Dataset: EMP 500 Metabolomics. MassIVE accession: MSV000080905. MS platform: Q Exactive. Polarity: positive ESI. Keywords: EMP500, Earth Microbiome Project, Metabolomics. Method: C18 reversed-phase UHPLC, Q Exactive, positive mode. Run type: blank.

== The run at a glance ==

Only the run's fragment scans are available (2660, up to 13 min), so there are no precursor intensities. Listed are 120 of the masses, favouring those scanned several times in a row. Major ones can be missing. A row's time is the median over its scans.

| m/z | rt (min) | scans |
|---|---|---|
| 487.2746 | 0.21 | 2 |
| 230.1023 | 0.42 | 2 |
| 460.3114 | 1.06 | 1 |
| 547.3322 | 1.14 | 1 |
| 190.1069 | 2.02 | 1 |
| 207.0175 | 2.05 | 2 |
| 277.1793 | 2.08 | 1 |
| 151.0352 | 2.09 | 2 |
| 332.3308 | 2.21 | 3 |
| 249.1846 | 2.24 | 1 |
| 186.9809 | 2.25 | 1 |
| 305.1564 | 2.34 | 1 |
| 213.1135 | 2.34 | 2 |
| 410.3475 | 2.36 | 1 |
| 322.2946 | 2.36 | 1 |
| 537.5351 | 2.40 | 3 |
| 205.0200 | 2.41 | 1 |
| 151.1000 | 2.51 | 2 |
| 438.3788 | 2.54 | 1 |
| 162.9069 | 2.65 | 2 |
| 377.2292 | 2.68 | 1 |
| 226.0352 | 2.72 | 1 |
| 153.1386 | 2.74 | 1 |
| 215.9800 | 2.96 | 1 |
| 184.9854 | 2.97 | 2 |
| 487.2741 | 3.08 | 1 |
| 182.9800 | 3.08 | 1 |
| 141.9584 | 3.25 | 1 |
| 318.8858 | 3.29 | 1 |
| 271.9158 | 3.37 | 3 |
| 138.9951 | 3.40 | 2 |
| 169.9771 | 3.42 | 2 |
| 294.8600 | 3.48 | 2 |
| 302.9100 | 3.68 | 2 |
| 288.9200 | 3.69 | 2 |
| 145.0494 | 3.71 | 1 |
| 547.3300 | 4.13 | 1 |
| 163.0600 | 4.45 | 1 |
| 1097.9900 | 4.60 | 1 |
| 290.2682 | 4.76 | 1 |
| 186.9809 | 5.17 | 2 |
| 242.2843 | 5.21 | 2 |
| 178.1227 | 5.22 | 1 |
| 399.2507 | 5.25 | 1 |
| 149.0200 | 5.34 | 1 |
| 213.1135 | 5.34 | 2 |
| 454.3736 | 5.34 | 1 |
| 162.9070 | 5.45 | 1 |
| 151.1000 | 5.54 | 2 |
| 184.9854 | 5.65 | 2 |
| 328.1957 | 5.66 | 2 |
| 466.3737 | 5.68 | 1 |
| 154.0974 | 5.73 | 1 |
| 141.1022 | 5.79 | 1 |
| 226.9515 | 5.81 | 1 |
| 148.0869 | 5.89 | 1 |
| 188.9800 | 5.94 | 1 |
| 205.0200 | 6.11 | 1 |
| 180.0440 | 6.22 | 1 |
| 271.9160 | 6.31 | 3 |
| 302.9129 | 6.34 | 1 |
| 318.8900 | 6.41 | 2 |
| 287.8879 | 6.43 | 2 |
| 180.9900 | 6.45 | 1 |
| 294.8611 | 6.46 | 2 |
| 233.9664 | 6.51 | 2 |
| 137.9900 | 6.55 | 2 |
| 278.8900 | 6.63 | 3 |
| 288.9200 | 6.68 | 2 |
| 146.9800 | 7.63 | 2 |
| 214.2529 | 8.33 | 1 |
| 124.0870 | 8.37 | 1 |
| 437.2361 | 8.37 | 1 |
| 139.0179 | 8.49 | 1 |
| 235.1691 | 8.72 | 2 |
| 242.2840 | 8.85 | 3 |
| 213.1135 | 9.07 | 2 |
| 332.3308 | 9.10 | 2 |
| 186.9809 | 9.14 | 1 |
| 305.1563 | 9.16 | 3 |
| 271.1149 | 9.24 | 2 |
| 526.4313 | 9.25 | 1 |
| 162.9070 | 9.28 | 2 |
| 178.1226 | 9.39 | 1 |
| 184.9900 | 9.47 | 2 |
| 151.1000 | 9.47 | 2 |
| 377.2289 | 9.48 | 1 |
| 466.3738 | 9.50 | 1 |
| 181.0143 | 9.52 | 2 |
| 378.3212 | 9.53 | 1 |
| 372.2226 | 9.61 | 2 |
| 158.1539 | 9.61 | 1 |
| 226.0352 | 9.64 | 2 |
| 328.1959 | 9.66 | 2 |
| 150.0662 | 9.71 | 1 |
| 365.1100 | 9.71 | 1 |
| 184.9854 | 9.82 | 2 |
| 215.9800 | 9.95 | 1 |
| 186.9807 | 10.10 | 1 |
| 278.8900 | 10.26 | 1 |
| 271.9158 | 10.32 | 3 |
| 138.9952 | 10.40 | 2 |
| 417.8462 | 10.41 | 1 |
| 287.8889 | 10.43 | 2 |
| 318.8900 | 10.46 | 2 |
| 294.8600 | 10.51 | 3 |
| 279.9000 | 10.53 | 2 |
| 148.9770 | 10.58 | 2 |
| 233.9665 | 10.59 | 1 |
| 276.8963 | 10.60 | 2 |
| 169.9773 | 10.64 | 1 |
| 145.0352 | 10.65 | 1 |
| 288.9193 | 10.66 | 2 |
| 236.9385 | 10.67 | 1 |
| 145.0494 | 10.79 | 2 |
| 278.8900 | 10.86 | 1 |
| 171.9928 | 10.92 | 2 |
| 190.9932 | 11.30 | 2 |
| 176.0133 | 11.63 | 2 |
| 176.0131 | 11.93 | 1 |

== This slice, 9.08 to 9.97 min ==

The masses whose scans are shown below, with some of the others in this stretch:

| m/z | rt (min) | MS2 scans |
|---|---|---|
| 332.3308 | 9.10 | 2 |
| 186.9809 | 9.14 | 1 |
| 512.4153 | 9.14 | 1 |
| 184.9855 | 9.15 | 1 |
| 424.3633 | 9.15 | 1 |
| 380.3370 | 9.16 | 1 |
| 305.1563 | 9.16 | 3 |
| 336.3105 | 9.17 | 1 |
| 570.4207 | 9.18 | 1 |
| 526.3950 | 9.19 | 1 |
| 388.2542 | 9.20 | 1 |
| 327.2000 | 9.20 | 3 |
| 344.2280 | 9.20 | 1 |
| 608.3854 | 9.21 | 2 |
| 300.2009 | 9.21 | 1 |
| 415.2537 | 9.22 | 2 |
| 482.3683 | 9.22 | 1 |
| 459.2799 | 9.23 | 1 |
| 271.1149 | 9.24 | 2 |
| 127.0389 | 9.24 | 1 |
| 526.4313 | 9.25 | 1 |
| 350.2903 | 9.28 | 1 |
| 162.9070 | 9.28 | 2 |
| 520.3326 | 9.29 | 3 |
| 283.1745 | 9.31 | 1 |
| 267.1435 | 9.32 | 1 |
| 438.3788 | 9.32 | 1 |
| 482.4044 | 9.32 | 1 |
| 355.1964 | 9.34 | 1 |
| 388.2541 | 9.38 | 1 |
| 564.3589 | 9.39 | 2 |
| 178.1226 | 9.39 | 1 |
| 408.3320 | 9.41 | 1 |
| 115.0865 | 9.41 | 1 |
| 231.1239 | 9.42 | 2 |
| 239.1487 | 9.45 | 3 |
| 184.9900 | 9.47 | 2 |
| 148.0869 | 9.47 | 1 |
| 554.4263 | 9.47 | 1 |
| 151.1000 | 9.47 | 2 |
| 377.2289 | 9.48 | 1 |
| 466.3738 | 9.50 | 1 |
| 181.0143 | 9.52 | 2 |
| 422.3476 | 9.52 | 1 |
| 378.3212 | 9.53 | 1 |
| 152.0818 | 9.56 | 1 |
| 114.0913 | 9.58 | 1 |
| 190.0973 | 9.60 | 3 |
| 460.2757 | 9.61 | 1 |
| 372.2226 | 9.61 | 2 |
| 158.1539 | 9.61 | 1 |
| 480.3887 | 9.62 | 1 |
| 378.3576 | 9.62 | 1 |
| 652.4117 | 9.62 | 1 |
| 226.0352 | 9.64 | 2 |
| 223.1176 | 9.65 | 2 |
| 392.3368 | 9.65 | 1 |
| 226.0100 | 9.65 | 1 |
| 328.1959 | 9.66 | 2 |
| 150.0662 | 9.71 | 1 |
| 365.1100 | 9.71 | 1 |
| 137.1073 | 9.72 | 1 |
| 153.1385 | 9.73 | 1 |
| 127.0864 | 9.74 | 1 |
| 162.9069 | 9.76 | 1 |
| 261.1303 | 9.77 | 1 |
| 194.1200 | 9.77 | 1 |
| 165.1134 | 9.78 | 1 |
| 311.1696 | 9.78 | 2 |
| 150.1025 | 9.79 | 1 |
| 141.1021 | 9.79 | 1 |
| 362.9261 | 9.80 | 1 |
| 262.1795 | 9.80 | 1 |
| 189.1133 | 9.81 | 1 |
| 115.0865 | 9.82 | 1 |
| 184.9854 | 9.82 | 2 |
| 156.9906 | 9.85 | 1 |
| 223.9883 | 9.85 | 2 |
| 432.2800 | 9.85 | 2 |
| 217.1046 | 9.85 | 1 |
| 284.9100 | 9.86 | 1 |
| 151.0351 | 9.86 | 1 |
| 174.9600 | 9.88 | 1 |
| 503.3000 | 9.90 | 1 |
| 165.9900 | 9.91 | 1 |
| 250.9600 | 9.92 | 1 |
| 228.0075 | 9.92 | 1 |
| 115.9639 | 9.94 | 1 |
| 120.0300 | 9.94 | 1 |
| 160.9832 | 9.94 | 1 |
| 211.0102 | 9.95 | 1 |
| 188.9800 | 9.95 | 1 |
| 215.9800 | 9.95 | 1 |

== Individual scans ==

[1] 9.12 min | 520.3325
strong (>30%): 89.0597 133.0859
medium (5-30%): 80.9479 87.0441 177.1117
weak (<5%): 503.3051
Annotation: Peaks explained: 177.1117 C8H17O4+, 89.0597 C4H9O2+. Neutral formula C22H46O12 ([M+NH4]+); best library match undecaethylene glycol, SMILES C(COCCOCCOCCOCCOCCO)OCCOCCOCCOCCOCCO.

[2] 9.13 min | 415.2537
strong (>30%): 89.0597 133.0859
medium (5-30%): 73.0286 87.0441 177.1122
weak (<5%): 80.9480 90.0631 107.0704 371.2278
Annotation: Fragments: 177.1122 C8H17O4+, 89.0597 C4H9O2+. C18H38O10, [M+H]+: Nonaethylene glycol or an isomer (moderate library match). OCCOCCOCCOCCOCCOCCOCCOCCOCCO

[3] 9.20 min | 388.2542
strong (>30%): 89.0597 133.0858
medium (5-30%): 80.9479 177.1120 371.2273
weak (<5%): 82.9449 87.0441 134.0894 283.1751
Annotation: Assigned ions: 371.2273 C16H35O9+, 177.1120 C8H17O4+, 89.0597 C4H9O2+. [M+NH4]+ of C16H34O9: Octaethylene glycol, OCCOCCOCCOCCOCCOCCOCCOCCO.
Chance of each structure for C16H34O9 [M+NH4]+: Octaethylene glycol, OCCOCCOCCOCCOCCOCCOCCOCCO, p=90%; other, p=10%

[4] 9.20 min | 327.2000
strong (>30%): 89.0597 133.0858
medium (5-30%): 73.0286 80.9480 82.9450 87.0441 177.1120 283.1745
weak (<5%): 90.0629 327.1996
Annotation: Assigned ions: 89.0597 C4H9O2+, 73.0286 C3H5O2+. [M+H]+ of C14H30O8: heptaethylene glycol, OCCOCCOCCOCCOCCOCCOCCO. Likely class: Organooxygen compounds.
Chance of each structure for C14H30O8 [M+H]+: heptaethylene glycol, OCCOCCOCCOCCOCCOCCOCCO, p=99%; other, p=1%

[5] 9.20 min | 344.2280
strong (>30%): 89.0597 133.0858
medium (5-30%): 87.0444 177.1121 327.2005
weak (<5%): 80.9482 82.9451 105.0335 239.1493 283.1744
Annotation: Assigned ions: 327.2005 C14H31O8+, 177.1121 C8H17O4+, 89.0597 C4H9O2+, 87.0444 C4H7O2+. [M+NH4]+ of C14H30O8: heptaethylene glycol, OCCOCCOCCOCCOCCOCCOCCO.
Chance of each structure for C14H30O8 [M+NH4]+: heptaethylene glycol, OCCOCCOCCOCCOCCOCCOCCO, p=96%; other, p=4%

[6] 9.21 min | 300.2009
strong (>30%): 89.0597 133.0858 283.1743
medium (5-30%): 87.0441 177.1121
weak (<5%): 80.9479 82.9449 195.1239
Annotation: Assigned ions: 283.1743 C12H27O7+, 89.0597 C4H9O2+. [M+NH4]+ of C12H26O7: Hexaethylene glycol, OCCOCCOCCOCCOCCOCCO.
Chance of each structure for C12H26O7 [M+NH4]+: Hexaethylene glycol, OCCOCCOCCOCCOCCOCCO, p=94%; other, p=6%

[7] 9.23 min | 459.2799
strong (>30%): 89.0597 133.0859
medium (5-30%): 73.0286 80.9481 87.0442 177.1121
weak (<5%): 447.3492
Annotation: Assigned product ions: 177.1121 C8H17O4+, 89.0597 C4H9O2+, 73.0286 C3H5O2+. [M+H]+ of C20H42O11: decaethylene glycol, OCCOCCOCCOCCOCCOCCOCCOCCOCCOCCO.
Chance of each structure for C20H42O11 [M+H]+: decaethylene glycol, OCCOCCOCCOCCOCCOCCOCCOCCOCCOCCO, p=92%; other, p=8%

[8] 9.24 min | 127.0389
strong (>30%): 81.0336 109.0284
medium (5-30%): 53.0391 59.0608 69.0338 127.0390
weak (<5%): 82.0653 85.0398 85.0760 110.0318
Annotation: Assigned ions: 109.0284 C6H5O2+, 81.0336 C5H5O+, 69.0338 C4H5O+, 53.0391 C4H5+. The ion is C6H7O3+.

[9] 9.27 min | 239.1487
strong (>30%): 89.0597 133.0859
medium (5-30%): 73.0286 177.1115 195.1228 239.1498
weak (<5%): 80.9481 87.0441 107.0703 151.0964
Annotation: Assigned ions: 89.0597 C4H9O2+, 73.0286 C3H5O2+. The ion is C10H23O6+. Possibly formed in the source.

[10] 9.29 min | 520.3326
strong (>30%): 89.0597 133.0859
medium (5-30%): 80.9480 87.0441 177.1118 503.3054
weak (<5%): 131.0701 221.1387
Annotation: Assigned ions: 177.1118 C8H17O4+, 89.0597 C4H9O2+. Level 2: undecaethylene glycol | C22H46O12 | [M+NH4]+ | OCCOCCOCCOCCOCCOCCOCCOCCOCCOCCOCCO

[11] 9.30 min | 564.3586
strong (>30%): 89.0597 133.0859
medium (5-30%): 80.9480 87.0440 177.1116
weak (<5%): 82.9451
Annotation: [M+NH4]+ of C24H50O13: dodecaethylene glycol, OCCOCCOCCOCCOCCOCCOCCOCCOCCOCCOCCOCCO, or an isomer much like it.
Chance of each structure for C24H50O13 [M+NH4]+: dodecaethylene glycol, OCCOCCOCCOCCOCCOCCOCCOCCOCCOCCOCCOCCO, p=48%; other, p=52%

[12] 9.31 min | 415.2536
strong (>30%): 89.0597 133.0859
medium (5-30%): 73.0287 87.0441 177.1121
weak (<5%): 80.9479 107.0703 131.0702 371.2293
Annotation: Fragments: 371.2293 C16H35O9+, 177.1121 C8H17O4+, 131.0702 C6H11O3+, 107.0703 C4H11O3+, 89.0597 C4H9O2+, 87.0441 C4H7O2+. [M+H]+ of C18H38O10. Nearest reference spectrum Nonaethylene glycol, O(CCOCCO)CCOCCOCCOCCOCCOCCOCCO; the fit is partial, so an isomer is as likely.

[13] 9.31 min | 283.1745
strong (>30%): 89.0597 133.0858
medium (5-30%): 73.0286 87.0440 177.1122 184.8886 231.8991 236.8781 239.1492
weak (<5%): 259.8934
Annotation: Fragments: 239.1492 C10H23O6+, 177.1122 C8H17O4+, 89.0597 C4H9O2+, 87.0440 C4H7O2+. Formula C12H26O7, ion [M+H]+. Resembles Hexaethylene glycol (OCCOCCOCCOCCOCCOCCO) but not peak for peak; possibly an isomer.

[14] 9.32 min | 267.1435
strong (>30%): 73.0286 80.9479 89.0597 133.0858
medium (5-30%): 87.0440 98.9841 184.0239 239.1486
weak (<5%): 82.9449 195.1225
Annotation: Assigned product ions: 89.0597 C4H9O2+, 87.0440 C4H7O2+, 73.0286 C3H5O2+. C11H23O7+; most likely C11H22O7 as [M+H]+. No structure assigned.
Chance of each structure for C11H22O7 [M+H]+: O=COCCOCCOCCOCCOCCO (in silico), p=21%; other, p=79%

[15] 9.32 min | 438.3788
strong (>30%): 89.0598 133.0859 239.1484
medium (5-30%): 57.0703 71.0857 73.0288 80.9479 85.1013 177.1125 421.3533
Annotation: Peaks explained: 421.3533 C23H49O6+, 239.1484 C10H23O6+, 71.0857 C5H11+, 57.0703 C4H9+. C23H52NO6+; most likely C23H48O6 as [M+NH4]+. No structure assigned.

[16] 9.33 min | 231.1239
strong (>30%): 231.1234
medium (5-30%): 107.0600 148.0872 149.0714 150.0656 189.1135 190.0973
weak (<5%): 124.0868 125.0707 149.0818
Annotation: Fragments: 189.1135 C10H13N4+, 148.0872 C8H10N3+. The ion is C12H15N4O+.

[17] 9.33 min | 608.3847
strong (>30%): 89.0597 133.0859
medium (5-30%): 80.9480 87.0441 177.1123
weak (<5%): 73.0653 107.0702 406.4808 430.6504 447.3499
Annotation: Fragment formulas: 177.1123 C8H17O4+, 89.0597 C4H9O2+, 87.0441 C4H7O2+. [M+NH4]+ of C26H54O14: HO-PEG13-OH, OCCOCCOCCOCCOCCOCCOCCOCCOCCOCCOCCOCCOCCO, or an isomer much like it.
Chance of each structure for C26H54O14 [M+NH4]+: HO-PEG13-OH, OCCOCCOCCOCCOCCOCCOCCOCCOCCOCCOCCOCCOCCO, p=48%; other, p=52%

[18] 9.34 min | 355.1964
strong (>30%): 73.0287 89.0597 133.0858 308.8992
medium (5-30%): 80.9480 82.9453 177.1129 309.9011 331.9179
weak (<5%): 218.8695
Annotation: Fragments: 177.1129 C8H17O4+, 89.0597 C4H9O2+, 73.0287 C3H5O2+. C15H31O9+; most likely C15H30O9 as [M+H]+. No structure assigned.
Chance of each structure for C15H30O9 [M+H]+: O=COCCOCCOCCOCCOCCOCCOCCO (in silico), p=22%; other, p=78%

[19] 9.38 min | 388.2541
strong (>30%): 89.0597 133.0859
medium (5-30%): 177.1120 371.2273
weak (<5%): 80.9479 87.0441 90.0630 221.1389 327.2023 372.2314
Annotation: Fragments: 371.2273 C16H35O9+, 89.0597 C4H9O2+. [M+NH4]+ of C16H34O9: Octaethylene glycol, OCCOCCOCCOCCOCCOCCOCCOCCO.
Chance of each structure for C16H34O9 [M+NH4]+: Octaethylene glycol, OCCOCCOCCOCCOCCOCCOCCOCCO, p=90%; other, p=10%

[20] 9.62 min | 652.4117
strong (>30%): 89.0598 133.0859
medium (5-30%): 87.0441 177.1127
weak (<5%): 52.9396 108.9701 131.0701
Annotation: Fragment formulas: 89.0598 C4H9O2+, 87.0441 C4H7O2+. [M+NH4]+ of C28H58O15; probably HO-PEG14-OH, OCCOCCOCCOCCOCCOCCOCCOCCOCCOCCOCCOCCOCCOCCO or a near isomer.
Chance of each structure for C28H58O15 [M+NH4]+: HO-PEG14-OH, OCCOCCOCCOCCOCCOCCOCCOCCOCCOCCOCCOCCOCCOCCO, p=43%; other, p=57%

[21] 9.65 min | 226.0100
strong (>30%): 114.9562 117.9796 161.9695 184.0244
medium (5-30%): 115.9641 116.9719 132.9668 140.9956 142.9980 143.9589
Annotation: Reads as inorganic or metal-containing ion.

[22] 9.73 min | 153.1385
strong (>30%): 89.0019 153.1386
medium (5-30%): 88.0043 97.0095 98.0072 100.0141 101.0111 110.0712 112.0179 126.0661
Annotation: Best ion formula, uncertain: C9H17N2+. A better scan would help confirm this. Some main peaks are unassigned, so the spectrum may be mixed.

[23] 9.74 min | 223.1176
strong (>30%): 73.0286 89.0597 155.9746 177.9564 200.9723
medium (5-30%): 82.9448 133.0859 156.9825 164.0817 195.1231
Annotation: Assigned product ions: 195.1231 C8H19O5+, 89.0597 C4H9O2+, 73.0286 C3H5O2+. Likely 2-[2-[2-(2-hydroxyethoxy)ethoxy]ethoxy]ethyl formate, O=COCCOCCOCCOCCO (C9H18O6, [M+H]+). Some main peaks are unassigned, so the spectrum may be mixed.

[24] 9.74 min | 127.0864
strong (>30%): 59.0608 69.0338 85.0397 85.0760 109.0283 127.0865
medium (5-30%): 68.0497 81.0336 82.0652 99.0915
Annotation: Peaks explained: 85.0760 C4H9N2+, 85.0397 C3H5N2O+, 82.0652 C5H8N+, 81.0336 C5H5O+, 69.0338 C4H5O+, 59.0608 C2H7N2+. C6H11N2O+; most likely C6H10N2O as [M+H]+. No structure assigned.
Chance of each structure for C6H10N2O [M+H]+: 2,4-dimethyl-4,5-dihydro-1H-pyrimidin-6-one, CC1=NC(C)CC(=O)N1, p=32%; 2,5-dimethyl-4,5-dihydro-1H-pyrimidin-6-one, CC1=NCC(C)C(=O)N1, p=12%; 2-methyl-1,4,5,6-tetrahydro-1,3-diazepin-7-one, CC1=NCCCC(=O)N1, p=5%; other, p=51%

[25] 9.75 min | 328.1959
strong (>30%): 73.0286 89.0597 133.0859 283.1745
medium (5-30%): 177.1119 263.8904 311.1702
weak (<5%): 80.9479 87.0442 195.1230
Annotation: Assigned ions: 283.1745 C12H27O7+, 177.1119 C8H17O4+, 89.0597 C4H9O2+, 73.0286 C3H5O2+. [M+NH4]+ of C13H26O8; a weak lead is O=COCCOCCOCCOCCOCCOCCO or something close to it.
Chance of each structure for C13H26O8 [M+NH4]+: O=COCCOCCOCCOCCOCCOCCO, p=44%; other, p=56%

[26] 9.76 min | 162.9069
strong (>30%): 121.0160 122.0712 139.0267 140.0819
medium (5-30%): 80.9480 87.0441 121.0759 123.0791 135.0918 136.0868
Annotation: No annotation.

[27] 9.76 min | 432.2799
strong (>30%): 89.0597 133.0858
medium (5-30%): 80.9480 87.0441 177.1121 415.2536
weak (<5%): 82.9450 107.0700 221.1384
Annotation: Peaks explained: 415.2536 C18H39O10+, 177.1121 C8H17O4+, 89.0597 C4H9O2+. Likely Nonaethylene glycol, OCCOCCOCCOCCOCCOCCOCCOCCOCCO (C18H38O10, [M+NH4]+).
Chance of each structure for C18H38O10 [M+NH4]+: Nonaethylene glycol, OCCOCCOCCOCCOCCOCCOCCOCCOCCO, p=88%; other, p=12%

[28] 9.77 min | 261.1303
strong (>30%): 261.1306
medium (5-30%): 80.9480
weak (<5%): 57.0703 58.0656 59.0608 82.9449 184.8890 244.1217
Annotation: The ion is C10H22NaO6+. This ion alone may not settle the call.

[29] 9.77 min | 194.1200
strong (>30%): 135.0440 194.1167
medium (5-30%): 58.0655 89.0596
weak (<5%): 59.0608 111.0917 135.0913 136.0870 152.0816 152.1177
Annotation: Fragment formulas: 135.0440 C8H7O2+, 58.0655 C3H8N+. C11H16NO2+; most likely C11H15NO2 as [M+H]+. No structure assigned.

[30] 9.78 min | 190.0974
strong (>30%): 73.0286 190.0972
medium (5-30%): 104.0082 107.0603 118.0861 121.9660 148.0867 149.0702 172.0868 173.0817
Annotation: The ion is C10H12N3O+. A better scan would help confirm this.

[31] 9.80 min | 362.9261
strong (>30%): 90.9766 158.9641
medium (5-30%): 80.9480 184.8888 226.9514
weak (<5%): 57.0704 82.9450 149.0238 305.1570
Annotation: Reads as salt cluster ion.

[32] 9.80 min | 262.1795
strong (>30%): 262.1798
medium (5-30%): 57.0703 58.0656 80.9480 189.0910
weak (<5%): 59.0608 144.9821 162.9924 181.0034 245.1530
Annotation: The ion is C16H24NO2+. A better scan would help confirm this.

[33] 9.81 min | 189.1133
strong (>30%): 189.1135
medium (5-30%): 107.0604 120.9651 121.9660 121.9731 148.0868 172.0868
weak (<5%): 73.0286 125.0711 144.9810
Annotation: Fragments: 172.0868 C10H10N3+, 148.0868 C8H10N3+. The ion is C10H13N4+.

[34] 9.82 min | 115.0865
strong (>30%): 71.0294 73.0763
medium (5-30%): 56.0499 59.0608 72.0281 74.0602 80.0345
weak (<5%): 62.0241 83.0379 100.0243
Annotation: Peaks explained: 73.0763 C3H9N2+, 59.0608 C2H7N2+, 56.0499 C3H6N+. C5H11N2O+; most likely C5H10N2O as [M+H]+. No structure assigned. Some main peaks are unassigned, so the spectrum may be mixed.

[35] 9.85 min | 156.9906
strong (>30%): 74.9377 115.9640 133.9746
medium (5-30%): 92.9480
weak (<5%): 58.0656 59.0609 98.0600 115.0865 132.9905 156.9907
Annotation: Reads as inorganic or metal-containing ion.

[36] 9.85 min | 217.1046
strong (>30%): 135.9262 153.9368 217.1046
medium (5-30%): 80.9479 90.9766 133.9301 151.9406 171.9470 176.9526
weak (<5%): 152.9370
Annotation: Reads as inorganic or metal-containing ion.

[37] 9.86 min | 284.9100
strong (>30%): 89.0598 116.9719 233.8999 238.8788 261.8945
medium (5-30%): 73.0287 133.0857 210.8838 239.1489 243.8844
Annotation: Reads as inorganic or metal-containing ion.

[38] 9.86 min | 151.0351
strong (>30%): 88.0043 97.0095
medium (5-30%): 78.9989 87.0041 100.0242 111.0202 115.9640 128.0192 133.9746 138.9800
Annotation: Reads as magnesium adduct ion (MgC5H7N2O2+). A better scan would help confirm this.

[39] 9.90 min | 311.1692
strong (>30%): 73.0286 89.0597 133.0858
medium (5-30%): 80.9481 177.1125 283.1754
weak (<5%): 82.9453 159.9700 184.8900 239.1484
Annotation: Assigned product ions: 283.1754 C12H27O7+, 177.1125 C8H17O4+, 89.0597 C4H9O2+, 73.0286 C3H5O2+. Likely O=COCCOCCOCCOCCOCCOCCO (C13H26O8, [M+H]+).
Chance of each structure for C13H26O8 [M+H]+: O=COCCOCCOCCOCCOCCOCCO, p=71%; O=C(O)CCOCCOCCOCCOCCOCCO, p=3%; other, p=26%

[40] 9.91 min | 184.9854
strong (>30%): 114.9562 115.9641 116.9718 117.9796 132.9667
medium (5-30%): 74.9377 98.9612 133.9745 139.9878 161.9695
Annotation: Reads as inorganic or metal-containing ion.

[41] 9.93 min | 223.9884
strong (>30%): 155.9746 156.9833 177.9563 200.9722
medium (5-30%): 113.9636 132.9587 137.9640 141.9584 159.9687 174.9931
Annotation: Reads as inorganic or metal-containing ion.

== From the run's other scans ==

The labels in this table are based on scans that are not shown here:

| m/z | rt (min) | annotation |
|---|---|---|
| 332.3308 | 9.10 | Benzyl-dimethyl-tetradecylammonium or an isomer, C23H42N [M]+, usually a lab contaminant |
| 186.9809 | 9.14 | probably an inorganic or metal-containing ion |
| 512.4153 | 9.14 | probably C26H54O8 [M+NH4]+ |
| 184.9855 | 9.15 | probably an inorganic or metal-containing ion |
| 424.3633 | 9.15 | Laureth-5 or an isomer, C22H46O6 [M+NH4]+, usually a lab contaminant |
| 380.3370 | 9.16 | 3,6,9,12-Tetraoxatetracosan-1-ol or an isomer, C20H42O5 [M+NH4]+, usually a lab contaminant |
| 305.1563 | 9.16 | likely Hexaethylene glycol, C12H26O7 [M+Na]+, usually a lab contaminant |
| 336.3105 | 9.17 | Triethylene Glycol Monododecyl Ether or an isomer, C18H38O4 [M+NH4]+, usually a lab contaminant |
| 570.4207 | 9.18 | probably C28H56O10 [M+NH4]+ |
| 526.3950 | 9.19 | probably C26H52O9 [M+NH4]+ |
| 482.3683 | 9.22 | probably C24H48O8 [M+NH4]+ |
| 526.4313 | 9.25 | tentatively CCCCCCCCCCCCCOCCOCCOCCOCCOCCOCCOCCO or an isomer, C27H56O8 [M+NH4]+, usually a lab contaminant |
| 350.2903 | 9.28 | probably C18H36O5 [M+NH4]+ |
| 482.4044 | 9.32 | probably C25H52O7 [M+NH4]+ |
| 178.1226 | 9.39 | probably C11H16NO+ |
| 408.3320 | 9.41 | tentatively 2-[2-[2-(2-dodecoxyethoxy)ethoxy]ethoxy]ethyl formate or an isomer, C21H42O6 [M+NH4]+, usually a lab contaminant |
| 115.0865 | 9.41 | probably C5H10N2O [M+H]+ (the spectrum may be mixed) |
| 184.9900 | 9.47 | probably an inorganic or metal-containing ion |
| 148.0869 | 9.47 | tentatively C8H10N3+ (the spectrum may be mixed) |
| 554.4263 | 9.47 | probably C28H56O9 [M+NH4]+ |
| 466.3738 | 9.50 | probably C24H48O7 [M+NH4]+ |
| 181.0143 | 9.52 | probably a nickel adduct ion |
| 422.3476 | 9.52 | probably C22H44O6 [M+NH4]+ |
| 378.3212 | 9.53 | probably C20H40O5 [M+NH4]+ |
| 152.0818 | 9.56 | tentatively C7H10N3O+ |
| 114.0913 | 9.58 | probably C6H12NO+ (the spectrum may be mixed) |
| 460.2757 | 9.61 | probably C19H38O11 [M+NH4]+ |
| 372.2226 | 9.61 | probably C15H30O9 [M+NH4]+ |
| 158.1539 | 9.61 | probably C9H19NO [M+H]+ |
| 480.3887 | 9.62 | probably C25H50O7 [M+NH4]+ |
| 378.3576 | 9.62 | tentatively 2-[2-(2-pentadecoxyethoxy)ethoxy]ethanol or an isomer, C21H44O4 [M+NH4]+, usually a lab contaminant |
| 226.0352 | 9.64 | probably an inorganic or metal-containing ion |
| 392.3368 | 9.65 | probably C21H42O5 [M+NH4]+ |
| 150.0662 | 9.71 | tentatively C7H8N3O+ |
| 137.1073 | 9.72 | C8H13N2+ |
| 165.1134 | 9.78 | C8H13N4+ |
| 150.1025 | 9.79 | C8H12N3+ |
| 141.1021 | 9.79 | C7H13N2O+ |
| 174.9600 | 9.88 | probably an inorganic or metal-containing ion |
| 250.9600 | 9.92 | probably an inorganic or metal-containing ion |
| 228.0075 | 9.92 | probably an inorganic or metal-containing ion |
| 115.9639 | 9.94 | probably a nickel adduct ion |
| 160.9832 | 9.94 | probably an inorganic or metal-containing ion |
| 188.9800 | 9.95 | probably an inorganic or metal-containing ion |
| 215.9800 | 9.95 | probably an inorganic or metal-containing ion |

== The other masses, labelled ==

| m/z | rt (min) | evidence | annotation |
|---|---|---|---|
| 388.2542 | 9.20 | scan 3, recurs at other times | Octaethylene glycol, C16H34O9 [M+NH4]+, usually a lab contaminant (perhaps background, or a peak's tail) |
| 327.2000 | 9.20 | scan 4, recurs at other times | heptaethylene glycol, C14H30O8 [M+H]+, usually a lab contaminant (perhaps background, or a peak's tail) |
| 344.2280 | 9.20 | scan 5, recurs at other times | heptaethylene glycol, C14H30O8 [M+NH4]+, usually a lab contaminant (perhaps background, or a peak's tail) |
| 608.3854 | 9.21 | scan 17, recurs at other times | HO-PEG13-OH or an isomer, C26H54O14 [M+NH4]+, usually a lab contaminant (perhaps background, or a peak's tail) |
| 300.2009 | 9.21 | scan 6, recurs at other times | Hexaethylene glycol, C12H26O7 [M+NH4]+, usually a lab contaminant (perhaps background, or a peak's tail) |
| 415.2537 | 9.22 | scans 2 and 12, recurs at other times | tentatively Nonaethylene glycol or an isomer, C18H38O10 [M+H]+, usually a lab contaminant (perhaps background, or a peak's tail) |
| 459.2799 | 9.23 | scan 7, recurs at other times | decaethylene glycol, C20H42O11 [M+H]+, usually a lab contaminant (perhaps background, or a peak's tail) |
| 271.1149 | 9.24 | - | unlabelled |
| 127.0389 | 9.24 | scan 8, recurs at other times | C6H7O3+ (perhaps background, or a peak's tail) |
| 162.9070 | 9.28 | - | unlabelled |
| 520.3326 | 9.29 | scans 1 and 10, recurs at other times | putatively undecaethylene glycol, C22H46O12 [M+NH4]+, usually a lab contaminant (perhaps background, or a peak's tail) |
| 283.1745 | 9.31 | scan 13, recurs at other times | tentatively Hexaethylene glycol or an isomer, C12H26O7 [M+H]+, usually a lab contaminant (perhaps background, or a peak's tail) |
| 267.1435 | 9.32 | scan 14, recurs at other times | probably C11H22O7 [M+H]+ (perhaps background, or a peak's tail) |
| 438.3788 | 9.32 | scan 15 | probably C23H48O6 [M+NH4]+ |
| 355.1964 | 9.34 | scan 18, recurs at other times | probably C15H30O9 [M+H]+ (perhaps background, or a peak's tail) |
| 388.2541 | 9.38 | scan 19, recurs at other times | Octaethylene glycol, C16H34O9 [M+NH4]+, usually a lab contaminant (perhaps background, or a peak's tail) |
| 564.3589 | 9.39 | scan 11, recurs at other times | dodecaethylene glycol or an isomer, C24H50O13 [M+NH4]+, usually a lab contaminant (perhaps background, or a peak's tail) |
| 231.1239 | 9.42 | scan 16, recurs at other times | C12H15N4O+ (perhaps background, or a peak's tail) |
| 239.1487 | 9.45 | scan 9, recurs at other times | C10H23O6+ (perhaps background, or a peak's tail) |
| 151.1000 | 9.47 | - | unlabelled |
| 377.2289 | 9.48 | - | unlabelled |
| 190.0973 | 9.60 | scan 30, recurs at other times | probably C10H12N3O+ (perhaps background, or a peak's tail) |
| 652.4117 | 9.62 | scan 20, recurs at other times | likely HO-PEG14-OH or an isomer, C28H58O15 [M+NH4]+, usually a lab contaminant (perhaps background, or a peak's tail) |
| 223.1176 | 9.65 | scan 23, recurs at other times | likely 2-[2-[2-(2-hydroxyethoxy)ethoxy]ethoxy]ethyl formate, C9H18O6 [M+H]+ (the spectrum may be mixed), usually a lab contaminant (perhaps background, or a peak's tail) |
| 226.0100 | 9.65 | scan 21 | probably an inorganic or metal-containing ion |
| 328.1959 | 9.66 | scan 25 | tentatively O=COCCOCCOCCOCCOCCOCCO or an isomer, C13H26O8 [M+NH4]+, usually a lab contaminant |
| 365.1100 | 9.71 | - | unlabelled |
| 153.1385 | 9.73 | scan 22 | tentatively C9H17N2+ (the spectrum may be mixed) |
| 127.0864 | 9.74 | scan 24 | probably C6H10N2O [M+H]+ |
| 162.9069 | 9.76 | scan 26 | unlabelled |
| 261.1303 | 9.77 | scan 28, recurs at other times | probably C10H22NaO6+ (perhaps background, or a peak's tail) |
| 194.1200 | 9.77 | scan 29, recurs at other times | probably C11H15NO2 [M+H]+ (perhaps background, or a peak's tail) |
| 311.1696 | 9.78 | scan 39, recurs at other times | likely O=COCCOCCOCCOCCOCCOCCO, C13H26O8 [M+H]+, usually a lab contaminant (perhaps background, or a peak's tail) |
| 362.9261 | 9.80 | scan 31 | probably a salt cluster ion |
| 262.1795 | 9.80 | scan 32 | probably C16H24NO2+ |
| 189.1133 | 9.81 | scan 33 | probably C10H13N4+ |
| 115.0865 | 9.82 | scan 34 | probably C5H10N2O [M+H]+ (the spectrum may be mixed) |
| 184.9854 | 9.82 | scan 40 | probably an inorganic or metal-containing ion |
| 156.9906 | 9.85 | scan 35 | probably an inorganic or metal-containing ion |
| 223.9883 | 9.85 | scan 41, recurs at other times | probably an inorganic or metal-containing ion (perhaps background, or a peak's tail) |
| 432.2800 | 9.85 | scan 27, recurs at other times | likely Nonaethylene glycol, C18H38O10 [M+NH4]+, usually a lab contaminant (perhaps background, or a peak's tail) |
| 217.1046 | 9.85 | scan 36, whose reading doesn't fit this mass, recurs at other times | unlabelled (perhaps background, or a peak's tail) |
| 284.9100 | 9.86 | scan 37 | probably an inorganic or metal-containing ion |
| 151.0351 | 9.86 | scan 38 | probably a magnesium adduct ion |
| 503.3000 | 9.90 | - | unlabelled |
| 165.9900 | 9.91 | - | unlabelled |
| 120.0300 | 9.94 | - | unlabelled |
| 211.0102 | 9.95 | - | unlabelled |